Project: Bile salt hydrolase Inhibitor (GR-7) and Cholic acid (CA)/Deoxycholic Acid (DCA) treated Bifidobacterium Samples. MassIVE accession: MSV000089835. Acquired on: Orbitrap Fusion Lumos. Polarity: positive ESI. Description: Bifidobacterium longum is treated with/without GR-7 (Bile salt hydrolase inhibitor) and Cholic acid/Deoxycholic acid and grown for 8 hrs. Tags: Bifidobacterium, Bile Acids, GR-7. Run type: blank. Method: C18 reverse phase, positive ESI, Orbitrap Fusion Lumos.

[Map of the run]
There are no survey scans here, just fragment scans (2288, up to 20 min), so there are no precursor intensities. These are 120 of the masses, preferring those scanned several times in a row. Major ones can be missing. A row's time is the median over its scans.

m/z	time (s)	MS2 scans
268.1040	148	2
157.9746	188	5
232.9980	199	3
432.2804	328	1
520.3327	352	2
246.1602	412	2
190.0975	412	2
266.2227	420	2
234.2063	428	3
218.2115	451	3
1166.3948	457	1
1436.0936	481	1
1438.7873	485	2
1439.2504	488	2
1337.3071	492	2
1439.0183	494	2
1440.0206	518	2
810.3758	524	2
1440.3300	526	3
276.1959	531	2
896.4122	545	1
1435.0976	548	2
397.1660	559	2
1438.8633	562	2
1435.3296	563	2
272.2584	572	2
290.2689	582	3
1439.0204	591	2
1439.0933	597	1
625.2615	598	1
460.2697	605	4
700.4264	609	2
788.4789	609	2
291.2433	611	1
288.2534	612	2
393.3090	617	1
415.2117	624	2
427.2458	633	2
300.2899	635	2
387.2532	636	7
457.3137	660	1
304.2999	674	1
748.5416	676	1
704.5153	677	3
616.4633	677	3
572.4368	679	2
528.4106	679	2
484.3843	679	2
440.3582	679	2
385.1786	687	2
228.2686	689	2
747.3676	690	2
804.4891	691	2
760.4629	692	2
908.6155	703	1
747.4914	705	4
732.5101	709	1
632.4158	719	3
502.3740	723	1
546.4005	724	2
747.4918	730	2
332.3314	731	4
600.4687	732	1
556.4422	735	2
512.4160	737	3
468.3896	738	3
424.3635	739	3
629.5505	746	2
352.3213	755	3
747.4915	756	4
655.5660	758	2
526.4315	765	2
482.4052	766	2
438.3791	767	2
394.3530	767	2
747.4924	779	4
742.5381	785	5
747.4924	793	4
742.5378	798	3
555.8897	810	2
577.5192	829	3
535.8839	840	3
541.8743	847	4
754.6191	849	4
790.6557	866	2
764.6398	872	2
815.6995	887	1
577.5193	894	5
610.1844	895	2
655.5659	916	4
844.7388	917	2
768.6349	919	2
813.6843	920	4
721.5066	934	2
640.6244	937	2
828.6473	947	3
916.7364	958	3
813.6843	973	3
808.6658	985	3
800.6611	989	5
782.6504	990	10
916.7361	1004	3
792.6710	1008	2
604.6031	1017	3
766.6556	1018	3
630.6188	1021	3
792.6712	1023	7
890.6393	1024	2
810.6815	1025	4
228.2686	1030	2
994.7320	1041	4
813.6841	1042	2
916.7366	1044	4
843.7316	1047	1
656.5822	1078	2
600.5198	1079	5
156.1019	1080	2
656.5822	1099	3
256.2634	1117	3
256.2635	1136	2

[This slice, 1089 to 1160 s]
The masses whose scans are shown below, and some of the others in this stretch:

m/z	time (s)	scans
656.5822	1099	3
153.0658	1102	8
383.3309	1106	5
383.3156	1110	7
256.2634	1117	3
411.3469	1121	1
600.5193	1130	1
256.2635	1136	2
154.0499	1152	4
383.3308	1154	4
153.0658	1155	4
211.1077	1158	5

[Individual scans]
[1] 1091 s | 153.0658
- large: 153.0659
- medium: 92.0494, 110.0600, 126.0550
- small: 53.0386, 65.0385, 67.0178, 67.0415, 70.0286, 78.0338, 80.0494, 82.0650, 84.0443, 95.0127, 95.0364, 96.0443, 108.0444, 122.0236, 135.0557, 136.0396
[M+H]+ of C7H8N2O2: N1-Methyl-2-pyridone-5-carboxamide, Cn1cc(C(N)=O)ccc1=O, or an isomer much like it.
Ranked candidates for C7H8N2O2 [M+H]+:
  N1-Methyl-2-pyridone-5-carboxamide, Cn1cc(C(N)=O)ccc1=O: 0.48
  something else: 0.52
Peak formulas, by exact mass:
  53.0386 = C4H5+
  65.0385 = C5H5+
  67.0178 = C4H3O+
  70.0286 = C3H4NO+
  78.0338 = C5H4N+
  80.0494 = C5H6N+
  82.0650 = C5H8N+
  84.0443 = C4H6NO+
  92.0494 = C6H6N+
  95.0127 = C5H3O2+
  96.0443 = C5H6NO+
  108.0444 = C6H6NO+
  110.0600 = C6H8NO+
  122.0236 = C6H4NO2+
  126.0550 = C6H8NO2+
  135.0557 = C7H7N2O+
  136.0396 = C7H6NO2+
  153.0659 = C7H9N2O2+ precursor

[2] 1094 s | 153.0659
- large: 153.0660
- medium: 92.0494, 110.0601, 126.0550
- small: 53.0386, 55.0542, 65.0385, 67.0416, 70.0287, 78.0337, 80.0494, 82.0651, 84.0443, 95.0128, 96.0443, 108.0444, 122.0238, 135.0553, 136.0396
[M+H]+ of C7H8N2O2: N1-Methyl-2-pyridone-5-carboxamide, Cn1cc(C(N)=O)ccc1=O, or an isomer much like it.
Ranked candidates for C7H8N2O2 [M+H]+:
  N1-Methyl-2-pyridone-5-carboxamide, Cn1cc(C(N)=O)ccc1=O: 0.48
  something else: 0.52
Peak formulas, by exact mass:
  53.0386 = C4H5+
  55.0542 = C4H7+
  65.0385 = C5H5+
  70.0287 = C3H4NO+
  78.0337 = C5H4N+
  80.0494 = C5H6N+
  82.0651 = C5H8N+
  84.0443 = C4H6NO+
  92.0494 = C6H6N+
  95.0128 = C5H3O2+
  96.0443 = C5H6NO+
  108.0444 = C6H6NO+
  110.0601 = C6H8NO+
  122.0238 = C6H4NO2+
  126.0550 = C6H8NO2+
  135.0553 = C7H7N2O+
  136.0396 = C7H6NO2+
  153.0660 = C7H9N2O2+ precursor

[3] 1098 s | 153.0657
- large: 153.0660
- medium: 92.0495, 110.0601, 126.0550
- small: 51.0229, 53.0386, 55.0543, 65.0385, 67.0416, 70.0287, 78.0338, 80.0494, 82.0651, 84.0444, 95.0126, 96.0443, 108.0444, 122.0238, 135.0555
[M+H]+ of C7H8N2O2: N1-Methyl-2-pyridone-5-carboxamide, Cn1cc(C(N)=O)ccc1=O, or an isomer much like it. Likely class: Pyridines and derivatives.
Ranked candidates for C7H8N2O2 [M+H]+:
  N1-Methyl-2-pyridone-5-carboxamide, Cn1cc(C(N)=O)ccc1=O: 0.48
  something else: 0.52
Peak formulas, by exact mass:
  51.0229 = C4H3+
  53.0386 = C4H5+
  55.0543 = C4H7+
  65.0385 = C5H5+
  70.0287 = C3H4NO+
  78.0338 = C5H4N+
  80.0494 = C5H6N+
  82.0651 = C5H8N+
  84.0444 = C4H6NO+
  92.0495 = C6H6N+
  95.0126 = C5H3O2+
  96.0443 = C5H6NO+
  108.0444 = C6H6NO+
  110.0601 = C6H8NO+
  122.0238 = C6H4NO2+
  126.0550 = C6H8NO2+
  135.0555 = C7H7N2O+
  153.0660 = C7H9N2O2+ precursor

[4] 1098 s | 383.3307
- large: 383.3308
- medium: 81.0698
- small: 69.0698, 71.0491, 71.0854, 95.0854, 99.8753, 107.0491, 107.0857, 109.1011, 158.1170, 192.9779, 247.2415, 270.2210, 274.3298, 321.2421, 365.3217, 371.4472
Ion formula C27H43O+; adduct and structure open.
Peak formulas, by exact mass:
  69.0698 = C5H9+
  71.0491 = C4H7O+
  71.0854 = C5H11+
  81.0698 = C6H9+
  95.0854 = C7H11+
  107.0491 = C7H7O+
  107.0857 = C8H11+
  109.1011 = C8H13+
  247.2415 = C18H31+
  383.3308 = C27H43O+ precursor

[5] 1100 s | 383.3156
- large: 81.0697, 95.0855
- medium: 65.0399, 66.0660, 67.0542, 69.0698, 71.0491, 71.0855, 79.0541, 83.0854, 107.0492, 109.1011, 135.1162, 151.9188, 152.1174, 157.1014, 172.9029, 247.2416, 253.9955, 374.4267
Ion formula C23H43O4+; adduct and structure open. Possibly formed in the source.
Peak formulas, by exact mass:
  67.0542 = C5H7+
  69.0698 = C5H9+
  71.0491 = C4H7O+
  71.0855 = C5H11+
  79.0541 = C6H7+
  81.0697 = C6H9+
  83.0854 = C6H11+
  95.0855 = C7H11+
  107.0492 = C7H7O+
  109.1011 = C8H13+
  135.1162 = C10H15+
  157.1014 = C12H13+
  247.2416 = C18H31+

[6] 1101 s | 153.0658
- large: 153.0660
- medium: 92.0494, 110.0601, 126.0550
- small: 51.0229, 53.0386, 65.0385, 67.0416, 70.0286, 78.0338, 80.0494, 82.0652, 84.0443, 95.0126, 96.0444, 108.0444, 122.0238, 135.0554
[M+H]+ of C7H8N2O2: N1-Methyl-2-pyridone-5-carboxamide, Cn1cc(C(N)=O)ccc1=O, or an isomer much like it. Likely class: Pyridines and derivatives.
Ranked candidates for C7H8N2O2 [M+H]+:
  N1-Methyl-2-pyridone-5-carboxamide, Cn1cc(C(N)=O)ccc1=O: 0.48
  something else: 0.52
Peak formulas, by exact mass:
  51.0229 = C4H3+
  53.0386 = C4H5+
  65.0385 = C5H5+
  70.0286 = C3H4NO+
  78.0338 = C5H4N+
  80.0494 = C5H6N+
  82.0652 = C5H8N+
  84.0443 = C4H6NO+
  92.0494 = C6H6N+
  95.0126 = C5H3O2+
  96.0444 = C5H6NO+
  108.0444 = C6H6NO+
  110.0601 = C6H8NO+
  122.0238 = C6H4NO2+
  126.0550 = C6H8NO2+
  135.0554 = C7H7N2O+
  153.0660 = C7H9N2O2+ precursor

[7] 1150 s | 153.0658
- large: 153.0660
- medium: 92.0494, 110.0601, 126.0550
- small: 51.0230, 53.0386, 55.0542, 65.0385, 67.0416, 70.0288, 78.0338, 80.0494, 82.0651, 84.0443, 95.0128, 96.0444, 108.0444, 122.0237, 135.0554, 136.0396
[M+H]+ of C7H8N2O2: N1-Methyl-2-pyridone-5-carboxamide, Cn1cc(C(N)=O)ccc1=O, or an isomer much like it. Likely class: Pyridines and derivatives.
Ranked candidates for C7H8N2O2 [M+H]+:
  N1-Methyl-2-pyridone-5-carboxamide, Cn1cc(C(N)=O)ccc1=O: 0.48
  something else: 0.52
Peak formulas, by exact mass:
  51.0230 = C4H3+
  53.0386 = C4H5+
  55.0542 = C4H7+
  65.0385 = C5H5+
  70.0288 = C3H4NO+
  78.0338 = C5H4N+
  80.0494 = C5H6N+
  82.0651 = C5H8N+
  84.0443 = C4H6NO+
  92.0494 = C6H6N+
  95.0128 = C5H3O2+
  96.0444 = C5H6NO+
  108.0444 = C6H6NO+
  110.0601 = C6H8NO+
  122.0237 = C6H4NO2+
  126.0550 = C6H8NO2+
  135.0554 = C7H7N2O+
  136.0396 = C7H6NO2+
  153.0660 = C7H9N2O2+ precursor

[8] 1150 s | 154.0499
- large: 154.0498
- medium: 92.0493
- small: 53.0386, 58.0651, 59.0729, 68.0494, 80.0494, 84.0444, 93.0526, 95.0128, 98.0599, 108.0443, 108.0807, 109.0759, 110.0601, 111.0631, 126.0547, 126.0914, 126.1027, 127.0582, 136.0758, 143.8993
C7H8NO3+; most likely C7H7NO3 as [M+H]+. No structure assigned.
Peak formulas, by exact mass:
  53.0386 = C4H5+
  68.0494 = C4H6N+
  80.0494 = C5H6N+
  84.0444 = C4H6NO+
  92.0493 = C6H6N+
  95.0128 = C5H3O2+
  98.0599 = C5H8NO+
  108.0443 = C6H6NO+
  110.0601 = C6H8NO+
  126.0547 = C6H8NO2+
  154.0498 = C7H8NO3+ precursor

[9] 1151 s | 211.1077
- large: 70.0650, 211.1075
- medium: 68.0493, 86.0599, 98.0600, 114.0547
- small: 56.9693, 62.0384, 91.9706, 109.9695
C10H15N2O3+; most likely C10H14N2O3 as [M+H]+. No structure assigned.
Ranked candidates for C10H14N2O3 [M+H]+:
  Cyclic-Pro-hyp, O=C1C2CC(O)CN2C(=O)C2CCCN12: 0.51
  something else: 0.49
Peak formulas, by exact mass:
  68.0493 = C4H6N+
  70.0650 = C4H8N+
  86.0599 = C4H8NO+
  98.0600 = C5H8NO+
  114.0547 = C5H8NO2+
  211.1075 = C10H15N2O3+ precursor

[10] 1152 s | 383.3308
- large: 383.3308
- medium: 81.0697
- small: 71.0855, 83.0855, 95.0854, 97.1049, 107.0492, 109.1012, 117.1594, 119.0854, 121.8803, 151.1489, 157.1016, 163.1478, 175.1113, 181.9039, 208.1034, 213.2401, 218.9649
C27H43O+; most likely C27H42O as [M+H]+. No structure assigned.
Ranked candidates for C27H42O [M+H]+:
  3,5-cholestadien-7-one, CC(C)CCCC(C)C1CCC2C3C(=O)C=C4C=CCCC4(C)C3CCC12C: 0.35
  CC(C)CCCC(C)C1CCC2C3=C(CCC21C)C1(C)CCC(=O)CC1=CC3: 0.14
  CC(C)CCCC(C)C1CCC2C3C=CC4=CCCC(=O)C4(C)C3CCC12C: 0.09
  something else: 0.42
Peak formulas, by exact mass:
  71.0855 = C5H11+
  81.0697 = C6H9+
  83.0855 = C6H11+
  95.0854 = C7H11+
  107.0492 = C7H7O+
  109.1012 = C8H13+
  119.0854 = C9H11+
  151.1489 = C11H19+
  157.1016 = C12H13+
  163.1478 = C12H19+
  175.1113 = C12H15O+
  383.3308 = C27H43O+ precursor

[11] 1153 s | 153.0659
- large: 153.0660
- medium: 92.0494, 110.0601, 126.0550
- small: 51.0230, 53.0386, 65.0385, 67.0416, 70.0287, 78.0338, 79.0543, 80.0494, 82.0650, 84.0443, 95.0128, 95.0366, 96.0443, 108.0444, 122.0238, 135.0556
[M+H]+ of C7H8N2O2: N1-Methyl-2-pyridone-5-carboxamide, Cn1cc(C(N)=O)ccc1=O, or an isomer much like it.
Ranked candidates for C7H8N2O2 [M+H]+:
  N1-Methyl-2-pyridone-5-carboxamide, Cn1cc(C(N)=O)ccc1=O: 0.48
  something else: 0.52
Peak formulas, by exact mass:
  51.0230 = C4H3+
  53.0386 = C4H5+
  65.0385 = C5H5+
  70.0287 = C3H4NO+
  78.0338 = C5H4N+
  79.0543 = C6H7+
  80.0494 = C5H6N+
  82.0650 = C5H8N+
  84.0443 = C4H6NO+
  92.0494 = C6H6N+
  95.0128 = C5H3O2+
  96.0443 = C5H6NO+
  108.0444 = C6H6NO+
  110.0601 = C6H8NO+
  122.0238 = C6H4NO2+
  126.0550 = C6H8NO2+
  135.0556 = C7H7N2O+
  153.0660 = C7H9N2O2+ precursor

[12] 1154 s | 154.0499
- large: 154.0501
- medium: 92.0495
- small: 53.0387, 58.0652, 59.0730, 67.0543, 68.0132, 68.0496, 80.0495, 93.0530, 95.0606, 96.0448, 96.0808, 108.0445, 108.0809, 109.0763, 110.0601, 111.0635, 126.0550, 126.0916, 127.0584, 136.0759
C7H8NO3+; most likely C7H7NO3 as [M+H]+. No structure assigned.
Peak formulas, by exact mass:
  53.0387 = C4H5+
  67.0543 = C5H7+
  68.0132 = C3H2NO+
  68.0496 = C4H6N+
  80.0495 = C5H6N+
  92.0495 = C6H6N+
  96.0448 = C5H6NO+
  108.0445 = C6H6NO+
  110.0601 = C6H8NO+
  126.0550 = C6H8NO2+
  154.0501 = C7H8NO3+ precursor

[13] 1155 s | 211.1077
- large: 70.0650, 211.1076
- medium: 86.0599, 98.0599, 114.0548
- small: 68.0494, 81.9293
C10H15N2O3+; most likely C10H14N2O3 as [M+H]+. No structure assigned.
Ranked candidates for C10H14N2O3 [M+H]+:
  Cyclic-Pro-hyp, O=C1C2CC(O)CN2C(=O)C2CCCN12: 0.52
  something else: 0.48
Peak formulas, by exact mass:
  68.0494 = C4H6N+
  70.0650 = C4H8N+
  86.0599 = C4H8NO+
  98.0599 = C5H8NO+
  114.0548 = C5H8NO2+
  211.1076 = C10H15N2O3+ precursor

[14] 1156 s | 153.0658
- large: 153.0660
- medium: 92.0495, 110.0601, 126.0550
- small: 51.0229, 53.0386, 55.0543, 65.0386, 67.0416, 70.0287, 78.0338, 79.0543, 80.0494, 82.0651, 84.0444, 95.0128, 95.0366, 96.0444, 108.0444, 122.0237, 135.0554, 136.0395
[M+H]+ of C7H8N2O2: N1-Methyl-2-pyridone-5-carboxamide, Cn1cc(C(N)=O)ccc1=O, or an isomer much like it.
Ranked candidates for C7H8N2O2 [M+H]+:
  N1-Methyl-2-pyridone-5-carboxamide, Cn1cc(C(N)=O)ccc1=O: 0.48
  something else: 0.52
Peak formulas, by exact mass:
  51.0229 = C4H3+
  53.0386 = C4H5+
  55.0543 = C4H7+
  65.0386 = C5H5+
  70.0287 = C3H4NO+
  78.0338 = C5H4N+
  79.0543 = C6H7+
  80.0494 = C5H6N+
  82.0651 = C5H8N+
  84.0444 = C4H6NO+
  92.0495 = C6H6N+
  95.0128 = C5H3O2+
  96.0444 = C5H6NO+
  108.0444 = C6H6NO+
  110.0601 = C6H8NO+
  122.0237 = C6H4NO2+
  126.0550 = C6H8NO2+
  135.0554 = C7H7N2O+
  136.0395 = C7H6NO2+
  153.0660 = C7H9N2O2+ precursor

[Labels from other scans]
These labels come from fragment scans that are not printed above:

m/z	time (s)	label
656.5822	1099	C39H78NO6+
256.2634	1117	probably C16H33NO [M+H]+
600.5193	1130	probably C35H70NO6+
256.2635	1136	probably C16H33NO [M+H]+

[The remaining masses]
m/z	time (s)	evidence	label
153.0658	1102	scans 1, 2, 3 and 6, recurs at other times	N1-Methyl-2-pyridone-5-carboxamide or an isomer, C7H8N2O2 [M+H]+ (perhaps background, or a peak's tail)
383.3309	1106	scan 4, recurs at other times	C27H43O+ (perhaps background, or a peak's tail)
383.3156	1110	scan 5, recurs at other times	C23H43O4+ (perhaps background, or a peak's tail)
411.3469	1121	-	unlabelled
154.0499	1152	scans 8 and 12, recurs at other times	probably C7H7NO3 [M+H]+ (perhaps background, or a peak's tail)
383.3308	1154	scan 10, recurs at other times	probably C27H42O [M+H]+ (perhaps background, or a peak's tail)
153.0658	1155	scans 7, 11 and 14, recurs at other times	N1-Methyl-2-pyridone-5-carboxamide or an isomer, C7H8N2O2 [M+H]+ (perhaps background, or a peak's tail)
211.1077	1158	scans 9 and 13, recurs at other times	probably C10H14N2O3 [M+H]+ (perhaps background, or a peak's tail)